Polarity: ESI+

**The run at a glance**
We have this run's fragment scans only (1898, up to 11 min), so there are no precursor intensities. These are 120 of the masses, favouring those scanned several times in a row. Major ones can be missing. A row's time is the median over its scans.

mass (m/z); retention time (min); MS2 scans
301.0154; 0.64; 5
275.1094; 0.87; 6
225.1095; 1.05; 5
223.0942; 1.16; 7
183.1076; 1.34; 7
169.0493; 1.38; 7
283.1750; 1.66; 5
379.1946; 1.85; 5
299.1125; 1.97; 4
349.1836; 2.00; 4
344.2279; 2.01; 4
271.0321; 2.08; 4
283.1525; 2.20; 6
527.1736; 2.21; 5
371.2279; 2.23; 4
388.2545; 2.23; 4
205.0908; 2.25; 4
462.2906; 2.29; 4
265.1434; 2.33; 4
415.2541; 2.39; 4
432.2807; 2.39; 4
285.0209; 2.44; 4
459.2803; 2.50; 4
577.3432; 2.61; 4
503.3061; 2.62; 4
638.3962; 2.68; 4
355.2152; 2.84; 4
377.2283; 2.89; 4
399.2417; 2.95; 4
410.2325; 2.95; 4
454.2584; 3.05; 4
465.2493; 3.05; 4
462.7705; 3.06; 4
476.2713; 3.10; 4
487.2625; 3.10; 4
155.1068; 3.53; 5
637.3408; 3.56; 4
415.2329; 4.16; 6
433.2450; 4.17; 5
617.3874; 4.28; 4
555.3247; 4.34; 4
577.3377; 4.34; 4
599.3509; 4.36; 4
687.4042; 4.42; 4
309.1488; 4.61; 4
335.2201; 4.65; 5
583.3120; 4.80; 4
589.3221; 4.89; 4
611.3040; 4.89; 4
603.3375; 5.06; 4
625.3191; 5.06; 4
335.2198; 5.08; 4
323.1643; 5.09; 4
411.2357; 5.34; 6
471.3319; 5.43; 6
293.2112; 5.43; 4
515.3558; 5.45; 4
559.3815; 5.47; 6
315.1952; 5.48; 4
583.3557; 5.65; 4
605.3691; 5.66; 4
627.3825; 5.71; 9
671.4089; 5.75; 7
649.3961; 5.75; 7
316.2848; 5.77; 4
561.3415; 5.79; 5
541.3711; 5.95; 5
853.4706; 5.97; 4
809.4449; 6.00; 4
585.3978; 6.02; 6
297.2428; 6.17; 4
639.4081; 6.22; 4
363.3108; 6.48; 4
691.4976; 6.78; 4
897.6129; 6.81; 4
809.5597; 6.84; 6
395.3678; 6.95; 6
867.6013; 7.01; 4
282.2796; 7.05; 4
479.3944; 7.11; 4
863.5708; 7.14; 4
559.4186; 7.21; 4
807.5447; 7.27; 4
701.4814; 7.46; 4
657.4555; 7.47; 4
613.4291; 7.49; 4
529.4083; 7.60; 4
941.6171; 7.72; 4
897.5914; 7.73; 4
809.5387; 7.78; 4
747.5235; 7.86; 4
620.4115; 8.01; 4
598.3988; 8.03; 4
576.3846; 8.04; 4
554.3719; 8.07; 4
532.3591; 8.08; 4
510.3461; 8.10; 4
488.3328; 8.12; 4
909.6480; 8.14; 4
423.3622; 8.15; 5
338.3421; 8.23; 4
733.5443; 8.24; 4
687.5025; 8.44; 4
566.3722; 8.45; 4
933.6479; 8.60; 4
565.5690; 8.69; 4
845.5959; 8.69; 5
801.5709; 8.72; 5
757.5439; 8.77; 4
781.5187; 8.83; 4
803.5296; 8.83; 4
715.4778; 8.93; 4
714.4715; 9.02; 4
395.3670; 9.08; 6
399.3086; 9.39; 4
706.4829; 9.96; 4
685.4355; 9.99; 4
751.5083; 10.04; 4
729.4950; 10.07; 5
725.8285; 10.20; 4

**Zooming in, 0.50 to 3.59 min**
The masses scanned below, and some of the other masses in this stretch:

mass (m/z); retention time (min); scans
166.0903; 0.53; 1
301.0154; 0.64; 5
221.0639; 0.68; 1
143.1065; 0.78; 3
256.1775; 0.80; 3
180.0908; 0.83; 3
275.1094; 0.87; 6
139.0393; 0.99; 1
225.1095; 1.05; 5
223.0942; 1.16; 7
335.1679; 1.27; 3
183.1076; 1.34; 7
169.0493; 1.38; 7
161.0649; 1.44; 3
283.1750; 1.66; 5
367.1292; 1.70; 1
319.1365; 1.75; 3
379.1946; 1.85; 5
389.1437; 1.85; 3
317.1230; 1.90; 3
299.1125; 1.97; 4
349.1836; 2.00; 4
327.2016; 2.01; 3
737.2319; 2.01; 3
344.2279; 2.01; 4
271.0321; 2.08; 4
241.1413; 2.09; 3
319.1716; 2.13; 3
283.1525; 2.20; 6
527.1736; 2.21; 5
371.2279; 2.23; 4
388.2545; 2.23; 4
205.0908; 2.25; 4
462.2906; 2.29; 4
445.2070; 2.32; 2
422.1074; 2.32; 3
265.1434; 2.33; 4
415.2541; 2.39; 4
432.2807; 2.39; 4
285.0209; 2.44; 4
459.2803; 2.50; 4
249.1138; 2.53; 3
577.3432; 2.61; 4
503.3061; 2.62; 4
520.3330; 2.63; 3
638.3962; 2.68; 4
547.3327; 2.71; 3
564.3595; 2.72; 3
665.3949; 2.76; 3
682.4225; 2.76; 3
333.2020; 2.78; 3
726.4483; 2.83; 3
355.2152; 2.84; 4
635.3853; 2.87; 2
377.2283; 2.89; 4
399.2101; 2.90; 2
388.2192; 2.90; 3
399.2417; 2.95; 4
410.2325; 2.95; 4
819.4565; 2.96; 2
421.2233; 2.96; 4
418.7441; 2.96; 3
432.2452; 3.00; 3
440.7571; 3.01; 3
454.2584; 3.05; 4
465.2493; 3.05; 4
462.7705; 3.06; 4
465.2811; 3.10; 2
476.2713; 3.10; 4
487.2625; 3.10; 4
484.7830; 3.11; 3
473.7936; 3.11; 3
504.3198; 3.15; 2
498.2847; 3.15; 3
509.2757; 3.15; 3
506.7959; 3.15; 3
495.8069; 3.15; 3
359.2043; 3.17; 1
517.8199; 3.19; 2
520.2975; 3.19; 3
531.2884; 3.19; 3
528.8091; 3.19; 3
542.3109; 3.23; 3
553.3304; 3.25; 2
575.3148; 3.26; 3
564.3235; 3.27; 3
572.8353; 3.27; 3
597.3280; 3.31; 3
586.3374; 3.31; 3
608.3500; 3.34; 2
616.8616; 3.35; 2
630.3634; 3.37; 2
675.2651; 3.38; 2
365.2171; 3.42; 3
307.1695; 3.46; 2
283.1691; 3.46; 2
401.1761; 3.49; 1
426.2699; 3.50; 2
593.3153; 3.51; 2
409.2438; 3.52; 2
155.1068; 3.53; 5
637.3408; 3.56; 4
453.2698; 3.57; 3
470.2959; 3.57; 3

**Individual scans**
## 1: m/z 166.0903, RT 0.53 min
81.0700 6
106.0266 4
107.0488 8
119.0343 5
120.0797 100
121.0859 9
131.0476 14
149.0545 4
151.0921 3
Best ion formula, uncertain: C6H16NO2S+. A better scan would help confirm this. Much of the strong signal is not assigned to this ion.

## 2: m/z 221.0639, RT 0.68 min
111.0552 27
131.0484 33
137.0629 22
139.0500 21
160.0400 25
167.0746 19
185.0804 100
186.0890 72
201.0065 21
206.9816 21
Low-mass fragments fit 139.0500 C6H7N2O2+, 111.0552 C5H7N2O+. No confident formula. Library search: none.

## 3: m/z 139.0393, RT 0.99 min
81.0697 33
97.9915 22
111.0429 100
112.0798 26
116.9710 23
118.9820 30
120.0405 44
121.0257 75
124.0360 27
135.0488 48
No confident formula. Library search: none.

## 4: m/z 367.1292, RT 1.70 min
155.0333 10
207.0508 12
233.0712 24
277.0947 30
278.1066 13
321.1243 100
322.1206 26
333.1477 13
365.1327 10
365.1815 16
Best ion formula, uncertain: C20H19N2O5+. Confidence 0.55.
Peaks: 155.0333 C7H7O4+ | 233.0712 C15H9N2O+ (loss of C5H10O4) | 277.0947 C14H15NO5+• | 321.1243 C19H17N2O3+ (loss of CH2O2)

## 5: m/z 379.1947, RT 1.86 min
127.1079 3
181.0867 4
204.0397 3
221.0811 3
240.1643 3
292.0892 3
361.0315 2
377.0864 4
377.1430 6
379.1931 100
Best ion formula, uncertain: C15H32NaO9+. Another ion of the same compound would help confirm this.

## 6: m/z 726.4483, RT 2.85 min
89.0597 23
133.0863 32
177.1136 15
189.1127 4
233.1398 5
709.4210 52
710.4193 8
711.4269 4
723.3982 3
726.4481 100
Best ion formula, uncertain: C31H68NO17+. Another ion of the same compound would help confirm this. Confidence 0.76.
Peaks: 89.0597 C4H9O2+ | 133.0863 C6H13O3+ | 177.1136 C11H15NO+• | 189.1127 C9H17O4+ | 709.4210 C31H65O17+ (loss of NH3) | 726.4481 C31H68NO17+ precursor

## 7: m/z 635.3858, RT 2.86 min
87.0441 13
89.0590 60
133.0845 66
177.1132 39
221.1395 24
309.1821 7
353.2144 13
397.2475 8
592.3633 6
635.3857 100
Best ion formula, uncertain: C28H59O15+. A better scan would help confirm this.

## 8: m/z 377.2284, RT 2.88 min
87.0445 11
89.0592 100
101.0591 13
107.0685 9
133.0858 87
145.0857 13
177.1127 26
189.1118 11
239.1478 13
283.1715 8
Low-mass fragments fit 145.0857 C7H13O3+, 133.0858 C6H13O3+, 89.0592 C4H9O2+, 87.0445 C4H7O2+. Formula candidates: C17H33N2O7+, score 0.32. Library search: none.

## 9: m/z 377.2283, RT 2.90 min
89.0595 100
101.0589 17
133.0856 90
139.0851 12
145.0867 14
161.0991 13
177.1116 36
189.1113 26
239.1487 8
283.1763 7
Best ion formula, uncertain: C17H33N2O7+. This spectrum alone may not be enough to confirm it. Confidence 0.63.
Peaks: 89.0595 C4H9O2+ | 101.0589 C5H9O2+ | 133.0856 C6H13O3+ | 177.1116 C8H17O4+ | 189.1113 C9H17O4+ (loss of C8H16N2O3) | 239.1487 C10H23O6+ (loss of C7H10N2O)

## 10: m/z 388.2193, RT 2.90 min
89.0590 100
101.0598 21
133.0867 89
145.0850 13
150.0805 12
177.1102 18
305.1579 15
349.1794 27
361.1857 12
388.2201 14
Low-mass fragments fit 101.0598 C5H9O2+, 89.0590 C4H9O2+. No confident formula. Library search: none.

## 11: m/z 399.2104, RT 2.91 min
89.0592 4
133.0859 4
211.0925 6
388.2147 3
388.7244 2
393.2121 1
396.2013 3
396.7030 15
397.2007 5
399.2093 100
Low-mass fragments fit 133.0859 C6H13O3+, 89.0592 C4H9O2+. No confident formula. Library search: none.

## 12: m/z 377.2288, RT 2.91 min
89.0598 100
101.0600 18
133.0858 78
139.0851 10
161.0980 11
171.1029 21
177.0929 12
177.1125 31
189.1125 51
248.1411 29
Low-mass fragments fit 133.0858 C6H13O3+, 101.0600 C5H9O2+, 89.0598 C4H9O2+. Formula candidates: C17H33N2O7+, score 0.09. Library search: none.

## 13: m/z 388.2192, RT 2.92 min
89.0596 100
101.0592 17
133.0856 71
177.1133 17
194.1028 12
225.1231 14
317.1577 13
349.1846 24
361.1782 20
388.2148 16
Low-mass fragments fit 133.0856 C6H13O3+, 89.0596 C4H9O2+. No confident formula. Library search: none.

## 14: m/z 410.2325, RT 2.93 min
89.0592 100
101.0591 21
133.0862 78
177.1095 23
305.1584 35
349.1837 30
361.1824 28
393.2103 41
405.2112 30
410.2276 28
Low-mass fragments fit 133.0862 C6H13O3+, 89.0592 C4H9O2+. No confident formula. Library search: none.

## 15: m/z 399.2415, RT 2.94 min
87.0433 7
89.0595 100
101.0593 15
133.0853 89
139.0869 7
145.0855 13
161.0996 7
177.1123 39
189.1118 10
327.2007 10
Low-mass fragments fit 145.0855 C7H13O3+, 139.0869 C7H11N2O+, 89.0595 C4H9O2+, 87.0433 C4H7O2+. No confident formula. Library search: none.

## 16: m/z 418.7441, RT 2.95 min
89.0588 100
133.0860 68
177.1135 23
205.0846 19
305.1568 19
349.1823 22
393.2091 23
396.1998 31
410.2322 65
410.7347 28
Low-mass fragments fit 133.0860 C6H13O3+, 89.0588 C4H9O2+. No confident formula. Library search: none.

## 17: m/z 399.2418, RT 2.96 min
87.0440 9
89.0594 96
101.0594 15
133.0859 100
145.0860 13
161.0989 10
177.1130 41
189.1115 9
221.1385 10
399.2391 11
Low-mass fragments fit 145.0860 C7H13O3+, 133.0859 C6H13O3+, 101.0594 C5H9O2+, 89.0594 C4H9O2+, 87.0440 C4H7O2+. No confident formula. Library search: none.

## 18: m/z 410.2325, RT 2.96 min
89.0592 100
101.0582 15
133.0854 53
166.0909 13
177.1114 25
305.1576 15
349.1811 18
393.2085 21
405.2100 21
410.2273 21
Low-mass fragments fit 89.0592 C4H9O2+. Formula candidates: C17H36N3O6S+, score 0.17. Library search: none.

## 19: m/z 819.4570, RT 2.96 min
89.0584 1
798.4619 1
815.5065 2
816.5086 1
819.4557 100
Best ion formula, uncertain: C35H72NaO19+. Another ion of the same compound would help confirm this.

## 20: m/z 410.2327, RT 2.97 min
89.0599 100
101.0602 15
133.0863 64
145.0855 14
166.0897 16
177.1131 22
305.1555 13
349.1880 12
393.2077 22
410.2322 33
Low-mass fragments fit 145.0855 C7H13O3+, 133.0863 C6H13O3+, 101.0602 C5H9O2+, 89.0599 C4H9O2+. No confident formula. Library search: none.

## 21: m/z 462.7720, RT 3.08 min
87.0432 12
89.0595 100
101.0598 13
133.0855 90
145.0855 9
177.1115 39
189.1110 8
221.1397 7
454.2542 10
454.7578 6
Low-mass fragments fit 145.0855 C7H13O3+, 101.0598 C5H9O2+, 89.0595 C4H9O2+, 87.0432 C4H7O2+. No confident formula. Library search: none.

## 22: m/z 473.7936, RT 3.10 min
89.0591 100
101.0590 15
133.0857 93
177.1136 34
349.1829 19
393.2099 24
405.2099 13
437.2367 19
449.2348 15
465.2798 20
Low-mass fragments fit 133.0857 C6H13O3+, 89.0591 C4H9O2+. No confident formula. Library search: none.

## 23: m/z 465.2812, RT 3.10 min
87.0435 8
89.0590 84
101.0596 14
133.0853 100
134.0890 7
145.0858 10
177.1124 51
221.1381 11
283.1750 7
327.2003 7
Low-mass fragments fit 145.0858 C7H13O3+, 101.0596 C5H9O2+, 89.0590 C4H9O2+, 87.0435 C4H7O2+. No confident formula. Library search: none.

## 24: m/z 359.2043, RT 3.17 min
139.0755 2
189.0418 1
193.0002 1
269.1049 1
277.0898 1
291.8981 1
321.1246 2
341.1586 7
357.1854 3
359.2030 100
Low-mass fragments fit 139.0755 C8H11O2+. No confident formula. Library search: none.

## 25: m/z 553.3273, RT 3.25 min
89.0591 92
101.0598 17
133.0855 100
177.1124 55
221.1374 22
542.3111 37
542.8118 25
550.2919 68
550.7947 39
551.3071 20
Low-mass fragments fit 133.0855 C6H13O3+, 101.0598 C5H9O2+, 89.0591 C4H9O2+. No confident formula. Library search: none.

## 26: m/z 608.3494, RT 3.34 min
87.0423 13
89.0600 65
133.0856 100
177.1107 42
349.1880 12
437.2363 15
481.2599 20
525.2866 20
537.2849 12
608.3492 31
Low-mass fragments fit 133.0856 C6H13O3+, 89.0600 C4H9O2+. No confident formula. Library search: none.

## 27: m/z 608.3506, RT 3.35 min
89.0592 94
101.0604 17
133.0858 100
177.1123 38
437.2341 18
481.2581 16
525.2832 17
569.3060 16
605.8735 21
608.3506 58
Low-mass fragments fit 133.0858 C6H13O3+, 89.0592 C4H9O2+. No confident formula. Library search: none.

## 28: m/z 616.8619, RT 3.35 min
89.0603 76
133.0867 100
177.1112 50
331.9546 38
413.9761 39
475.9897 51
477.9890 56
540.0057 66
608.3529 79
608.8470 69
Likely inorganic or metal-containing ion. A better scan would help confirm this. Confidence 0.78.

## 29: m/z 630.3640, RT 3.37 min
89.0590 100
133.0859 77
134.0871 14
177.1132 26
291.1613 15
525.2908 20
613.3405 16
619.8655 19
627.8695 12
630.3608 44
Low-mass fragments fit 133.0859 C6H13O3+, 89.0590 C4H9O2+. No confident formula. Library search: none.

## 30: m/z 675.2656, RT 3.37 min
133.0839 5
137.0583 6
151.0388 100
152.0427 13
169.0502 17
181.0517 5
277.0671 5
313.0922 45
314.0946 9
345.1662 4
[M+H]+ of C34H42O14; a weak lead is COc1cc(CC(CO)C(CO)Cc2ccc(OC3OC(COC(=O)c4ccc(O)c(OC)c4)C(O)C(O)C3O)c(OC)c2)ccc1O or something close to it. Confidence 0.52.
Possible structures for C34H42O14 [M+H]+ (probability): COc1cc(CC(CO)C(CO)Cc2ccc(OC3OC(COC(=O)c4ccc(O)c(OC)c4)C(O)C(O)C3O)c(OC)c2)ccc1O 0.41 | none of these 0.59
Peaks: 151.0388 C8H7O3+ | 169.0502 C8H9O4+ | 313.0922 C14H17O8+

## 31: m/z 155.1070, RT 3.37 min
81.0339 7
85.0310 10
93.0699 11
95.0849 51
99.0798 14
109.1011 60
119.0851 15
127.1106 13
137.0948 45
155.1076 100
C9H15O2+; most likely C9H14O2 as [M+H]+. No structure assigned. Confidence 0.92. Likely class: Lactones. A better scan would help confirm this.
Possible structures for C9H14O2 [M+H]+ (probability): Octahydrocoumarin, trans-(-)-, O=C1CCC2CCCCC2O1 0.30 | 5-pent-1-enyloxolan-2-one, CCCC=CC1CCC(=O)O1 0.16 | 5-(3-methylbut-1-enyl)oxolan-2-one, CC(C)C=CC1CCC(=O)O1 0.04 | 5-(2,2-dimethylcyclopropyl)oxolan-2-one, CC1(C)CC1C1CCC(=O)O1 0.03 | none of these 0.47
Peaks: 81.0339 C5H5O+ (loss of C4H10O) | 93.0699 C7H9+ (loss of C2H6O2) | 95.0849 C7H11+ (loss of C2H4O2) | 99.0798 C6H11O+ (loss of C3H4O) | 109.1011 C8H13+ (loss of CH2O2) | 119.0851 C9H11+ (loss of 2 H2O) | 127.1106 C8H15O+ (loss of CO) | 155.1076 C9H15O2+ precursor

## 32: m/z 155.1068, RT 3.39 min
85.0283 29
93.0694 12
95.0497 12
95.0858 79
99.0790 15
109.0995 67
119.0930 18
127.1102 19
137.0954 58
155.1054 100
C9H15O2+; most likely C9H14O2 as [M+H]+. No structure assigned. A better scan would help confirm this. Confidence 0.92.
Peaks: 85.0283 C4H5O2+ (loss of C5H10) | 93.0694 C7H9+ (loss of C2H6O2) | 95.0497 C6H7O+ (loss of C3H8O) | 95.0858 C7H11+ (loss of C2H4O2) | 137.0954 C9H13O+ (loss of H2O) | 155.1054 C9H15O2+ precursor

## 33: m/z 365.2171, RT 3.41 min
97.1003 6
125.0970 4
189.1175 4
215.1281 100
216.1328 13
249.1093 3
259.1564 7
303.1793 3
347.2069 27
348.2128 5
Best ion formula, uncertain: C17H33O8+. Another ion of the same compound would help confirm this. Confidence 0.69.
Peaks: 97.1003 C7H13+ | 215.1281 C11H19O4+ (loss of C6H14O4) | 347.2069 C17H31O7+ (loss of H2O)

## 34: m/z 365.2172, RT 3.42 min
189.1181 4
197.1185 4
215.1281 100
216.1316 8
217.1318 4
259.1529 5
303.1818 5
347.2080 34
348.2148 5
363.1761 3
Best ion formula, uncertain: C17H33O8+. Another ion of the same compound would help confirm this. Confidence 0.51.
Peaks: 215.1281 C11H19O4+ (loss of C6H14O4) | 259.1529 C13H23O5+ (loss of C4H10O3)

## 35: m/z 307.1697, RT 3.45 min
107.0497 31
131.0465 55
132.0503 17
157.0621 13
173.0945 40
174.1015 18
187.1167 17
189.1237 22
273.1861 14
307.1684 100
Ion formula C21H23O2+; adduct and structure open. May be an in-source fragment. Much of the strong signal is not assigned to this ion.

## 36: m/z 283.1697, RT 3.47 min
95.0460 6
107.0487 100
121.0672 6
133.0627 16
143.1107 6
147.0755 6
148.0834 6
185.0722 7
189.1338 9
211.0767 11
Best ion formula, uncertain: C19H23O2+. Confidence 0.53.
Peaks: 107.0487 C7H7O+ (loss of C12H16O)

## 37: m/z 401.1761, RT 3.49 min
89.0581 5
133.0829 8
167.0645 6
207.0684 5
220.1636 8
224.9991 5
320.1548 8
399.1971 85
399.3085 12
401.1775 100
No confident formula. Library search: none.

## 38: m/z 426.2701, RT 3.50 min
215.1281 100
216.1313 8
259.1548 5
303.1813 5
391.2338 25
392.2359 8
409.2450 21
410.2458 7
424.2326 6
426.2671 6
C19H40NO9+; most likely C19H36O9 as [M+NH4]+. No structure assigned. A better scan would help confirm this. Confidence 0.83.
Possible structures for C19H36O9 [M+NH4]+ (probability): O=C(O)CCCCCCCC(=O)OCCOCCOCCOCCOCCO (in silico) 0.16 | none of these 0.84
Peaks: 215.1281 C11H19O4+ | 391.2338 C19H35O8+ (loss of H2O + NH3) | 426.2671 C19H40NO9+ precursor

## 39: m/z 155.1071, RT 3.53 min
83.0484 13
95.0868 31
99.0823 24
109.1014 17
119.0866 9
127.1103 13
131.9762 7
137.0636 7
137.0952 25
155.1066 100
Ion formula C9H15O2+; adduct and structure open.

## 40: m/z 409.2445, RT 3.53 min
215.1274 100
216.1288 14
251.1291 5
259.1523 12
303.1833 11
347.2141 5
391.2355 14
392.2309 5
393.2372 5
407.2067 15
Comes out with scan 38, and the two masses fit one molecule, C19H36O9, as [M+NH4]+ there and [M+H]+ here. So this ion is probably C19H37O9+.
Possible structures for C19H36O9 [M+H]+ (probability): C#CCOCCOCCOCCOCCOCCOCCOCCOCCO 0.21 | none of these 0.79
Peaks: 215.1274 C11H19O4+ (loss of C8H18O5)

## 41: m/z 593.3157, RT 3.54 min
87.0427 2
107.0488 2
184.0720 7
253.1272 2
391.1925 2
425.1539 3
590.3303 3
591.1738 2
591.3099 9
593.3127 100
Low-mass fragments fit 107.0488 C7H7O+. No confident formula. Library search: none.

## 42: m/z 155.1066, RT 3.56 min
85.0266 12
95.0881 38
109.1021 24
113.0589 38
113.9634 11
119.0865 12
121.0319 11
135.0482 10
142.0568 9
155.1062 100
Best ion formula, uncertain: C9H15O2+.

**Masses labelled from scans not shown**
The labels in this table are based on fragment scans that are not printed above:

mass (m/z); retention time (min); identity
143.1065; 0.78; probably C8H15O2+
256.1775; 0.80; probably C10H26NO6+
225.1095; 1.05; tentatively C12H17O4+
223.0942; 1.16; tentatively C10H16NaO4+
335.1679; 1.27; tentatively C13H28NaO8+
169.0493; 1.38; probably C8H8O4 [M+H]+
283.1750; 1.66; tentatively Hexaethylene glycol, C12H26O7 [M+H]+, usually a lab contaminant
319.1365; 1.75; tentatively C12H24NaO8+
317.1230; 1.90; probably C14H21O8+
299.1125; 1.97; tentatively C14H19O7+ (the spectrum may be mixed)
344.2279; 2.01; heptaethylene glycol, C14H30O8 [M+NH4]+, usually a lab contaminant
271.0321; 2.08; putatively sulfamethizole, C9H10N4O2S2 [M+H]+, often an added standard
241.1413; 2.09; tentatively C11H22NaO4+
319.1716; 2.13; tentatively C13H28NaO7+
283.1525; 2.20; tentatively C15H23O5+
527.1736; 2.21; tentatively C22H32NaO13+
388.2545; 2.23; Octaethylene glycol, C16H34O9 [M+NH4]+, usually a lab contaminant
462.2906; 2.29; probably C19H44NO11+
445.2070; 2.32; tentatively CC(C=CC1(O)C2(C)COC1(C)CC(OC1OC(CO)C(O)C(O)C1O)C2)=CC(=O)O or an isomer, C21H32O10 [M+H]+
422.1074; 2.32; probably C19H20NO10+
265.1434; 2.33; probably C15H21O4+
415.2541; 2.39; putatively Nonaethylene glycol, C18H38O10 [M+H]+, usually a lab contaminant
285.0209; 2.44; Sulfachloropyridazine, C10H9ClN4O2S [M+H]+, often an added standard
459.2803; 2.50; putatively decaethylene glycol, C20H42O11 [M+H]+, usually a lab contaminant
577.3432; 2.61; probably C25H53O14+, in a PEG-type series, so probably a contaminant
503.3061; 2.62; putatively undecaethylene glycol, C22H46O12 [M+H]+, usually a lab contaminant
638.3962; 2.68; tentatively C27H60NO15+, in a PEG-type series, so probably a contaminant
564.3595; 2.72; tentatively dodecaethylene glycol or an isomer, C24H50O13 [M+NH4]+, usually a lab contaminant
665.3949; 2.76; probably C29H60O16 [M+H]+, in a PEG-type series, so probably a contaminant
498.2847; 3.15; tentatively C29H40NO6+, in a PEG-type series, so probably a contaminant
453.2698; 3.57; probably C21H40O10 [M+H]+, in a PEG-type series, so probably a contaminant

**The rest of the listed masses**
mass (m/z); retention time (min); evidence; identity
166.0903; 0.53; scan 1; tentatively C6H16NO2S+ (the spectrum may be mixed)
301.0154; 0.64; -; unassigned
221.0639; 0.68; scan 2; unassigned
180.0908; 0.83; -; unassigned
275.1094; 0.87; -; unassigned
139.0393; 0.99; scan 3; unassigned
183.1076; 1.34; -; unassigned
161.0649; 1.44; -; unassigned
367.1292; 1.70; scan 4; tentatively C20H19N2O5+
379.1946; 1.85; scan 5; tentatively C15H32NaO9+
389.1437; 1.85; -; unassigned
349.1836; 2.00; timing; probably [M+Na]+ of the molecule that gives 344.2279 (heptaethylene glycol), usually a lab contaminant
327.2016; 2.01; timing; probably [M+H]+ of the molecule that gives 344.2279 (heptaethylene glycol), usually a lab contaminant
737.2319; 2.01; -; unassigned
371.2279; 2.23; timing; probably [M+H]+ of the molecule that gives 388.2545 (Octaethylene glycol), usually a lab contaminant
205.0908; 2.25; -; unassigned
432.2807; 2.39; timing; probably [M+NH4]+ of the molecule that gives 415.2541 (putatively Nonaethylene glycol), usually a lab contaminant
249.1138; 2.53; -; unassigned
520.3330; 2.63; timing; probably [M+NH4]+ of the molecule that gives 503.3061 (putatively undecaethylene glycol), usually a lab contaminant
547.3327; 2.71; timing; probably [M+H]+ of the molecule that gives 564.3595 (tentatively dodecaethylene glycol or an isomer), usually a lab contaminant
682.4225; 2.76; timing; probably [M+NH4]+ of the molecule that gives 665.3949 (C29H60O16), in a PEG-type series, so probably a contaminant
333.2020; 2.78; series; probably a PEG-type polymer or detergent, one of a series with steps of C2H4O
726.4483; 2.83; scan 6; tentatively C31H68NO17+, in a PEG-type series, so probably a contaminant
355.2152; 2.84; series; probably a PEG-type polymer or detergent, one of a series with steps of C2H4O
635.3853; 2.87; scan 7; tentatively C28H59O15+, in a PEG-type series, so probably a contaminant
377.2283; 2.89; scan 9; tentatively C17H33N2O7+
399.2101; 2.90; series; probably a PEG-type polymer or detergent, one of a series with steps of C2H4O
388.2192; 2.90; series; probably a PEG-type polymer or detergent, one of a series with steps of C2H4O
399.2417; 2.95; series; probably a PEG-type polymer or detergent, one of a series with steps of C2H4O
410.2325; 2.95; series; probably a PEG-type polymer or detergent, one of a series with steps of C2H4O
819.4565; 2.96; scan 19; tentatively C35H72NaO19+
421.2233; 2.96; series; probably a PEG-type polymer or detergent, one of a series with steps of C2H4O
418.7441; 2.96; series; probably a PEG-type polymer or detergent, one of a series with steps of C2H4O
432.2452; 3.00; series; probably a PEG-type polymer or detergent, one of a series with steps of C2H4O
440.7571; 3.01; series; probably a PEG-type polymer or detergent, one of a series with steps of C2H4O
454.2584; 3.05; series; probably a PEG-type polymer or detergent, one of a series with steps of C2H4O
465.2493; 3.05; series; probably a PEG-type polymer or detergent, one of a series with steps of C2H4O
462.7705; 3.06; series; probably a PEG-type polymer or detergent, one of a series with steps of C2H4O
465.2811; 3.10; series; probably a PEG-type polymer or detergent, one of a series with steps of C2H4O
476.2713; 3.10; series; probably a PEG-type polymer or detergent, one of a series with steps of C2H4O
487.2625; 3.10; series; probably a PEG-type polymer or detergent, one of a series with steps of C2H4O
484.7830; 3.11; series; probably a PEG-type polymer or detergent, one of a series with steps of C2H4O
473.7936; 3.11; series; probably a PEG-type polymer or detergent, one of a series with steps of C2H4O
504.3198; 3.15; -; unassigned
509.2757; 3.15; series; probably a PEG-type polymer or detergent, one of a series with steps of C2H4O
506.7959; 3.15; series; probably a PEG-type polymer or detergent, one of a series with steps of C2H4O
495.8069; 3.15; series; probably a PEG-type polymer or detergent, one of a series with steps of C2H4O
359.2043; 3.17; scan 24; unassigned
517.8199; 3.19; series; probably a PEG-type polymer or detergent, one of a series with steps of C2H4O
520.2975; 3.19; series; probably a PEG-type polymer or detergent, one of a series with steps of C2H4O
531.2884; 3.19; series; probably a PEG-type polymer or detergent, one of a series with steps of C2H4O
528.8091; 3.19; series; probably a PEG-type polymer or detergent, one of a series with steps of C2H4O
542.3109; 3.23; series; probably a PEG-type polymer or detergent, one of a series with steps of C2H4O
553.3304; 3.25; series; probably a PEG-type polymer or detergent, one of a series with steps of C2H4O
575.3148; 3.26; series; probably a PEG-type polymer or detergent, one of a series with steps of C2H4O
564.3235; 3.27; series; probably a PEG-type polymer or detergent, one of a series with steps of C2H4O
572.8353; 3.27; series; probably a PEG-type polymer or detergent, one of a series with steps of C2H4O
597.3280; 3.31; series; probably a PEG-type polymer or detergent, one of a series with steps of C2H4O
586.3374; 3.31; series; probably a PEG-type polymer or detergent, one of a series with steps of C2H4O
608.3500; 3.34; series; probably a PEG-type polymer or detergent, one of a series with steps of C2H4O
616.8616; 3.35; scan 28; probably an inorganic or metal-containing ion, in a PEG-type series, so probably a contaminant
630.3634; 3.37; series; probably a PEG-type polymer or detergent, one of a series with steps of C2H4O
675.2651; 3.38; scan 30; tentatively COc1cc(CC(CO)C(CO)Cc2ccc(OC3OC(COC(=O)c4ccc(O)c(OC)c4)C(O)C(O)C3O)c(OC)c2)ccc1O or an isomer, C34H42O14 [M+H]+
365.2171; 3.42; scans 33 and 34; tentatively C17H33O8+, in a PEG-type series, so probably a contaminant
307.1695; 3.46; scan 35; probably C21H23O2+ (the spectrum may be mixed)
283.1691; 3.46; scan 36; tentatively C19H23O2+
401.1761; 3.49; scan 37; unassigned
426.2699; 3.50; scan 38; probably C19H36O9 [M+NH4]+, in a PEG-type series, so probably a contaminant
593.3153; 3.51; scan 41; unassigned
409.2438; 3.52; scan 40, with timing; probably [M+H]+ of the molecule that gives 426.2699 (C19H36O9), in a PEG-type series, so probably a contaminant
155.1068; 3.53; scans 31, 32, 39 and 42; probably C9H14O2 [M+H]+
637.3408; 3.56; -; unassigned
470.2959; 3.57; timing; probably [M+NH4]+ of the molecule that gives 453.2698 (C21H40O10), in a PEG-type series, so probably a contaminant

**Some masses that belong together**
- At 2.01 min, 3 masses probably come from one molecule, heptaethylene glycol (C14H30O8), usually a lab contaminant: 344.2279 [M+NH4]+, 327.2016 [M+H]+ and 349.1836 [M+Na]+.
- At 2.23 min, 2 masses probably come from one molecule, Octaethylene glycol (C16H34O9), usually a lab contaminant: 388.2545 [M+NH4]+ and 371.2279 [M+H]+.
- At 2.39 min, 2 masses probably come from one molecule, putatively Nonaethylene glycol (C18H38O10), usually a lab contaminant: 415.2541 [M+H]+ and 432.2807 [M+NH4]+.
- At 2.62 min, 2 masses probably come from one molecule, putatively undecaethylene glycol (C22H46O12), usually a lab contaminant: 503.3061 [M+H]+ and 520.3330 [M+NH4]+.
- At 2.72 min, 2 masses probably come from one molecule, tentatively dodecaethylene glycol or an isomer (C24H50O13), usually a lab contaminant: 564.3595 [M+NH4]+ and 547.3327 [M+H]+.
- At 2.76 min, 2 masses probably come from one molecule, C29H60O16, in a PEG-type series, so probably a contaminant: 665.3949 [M+H]+ and 682.4225 [M+NH4]+.
- At 3.50 min, 2 masses probably come from one molecule, C19H36O9, in a PEG-type series, so probably a contaminant: 426.2699 [M+NH4]+ and 409.2438 [M+H]+.
- At 3.57 min, 2 masses probably come from one molecule, C21H40O10, in a PEG-type series, so probably a contaminant: 453.2698 [M+H]+ and 470.2959 [M+NH4]+.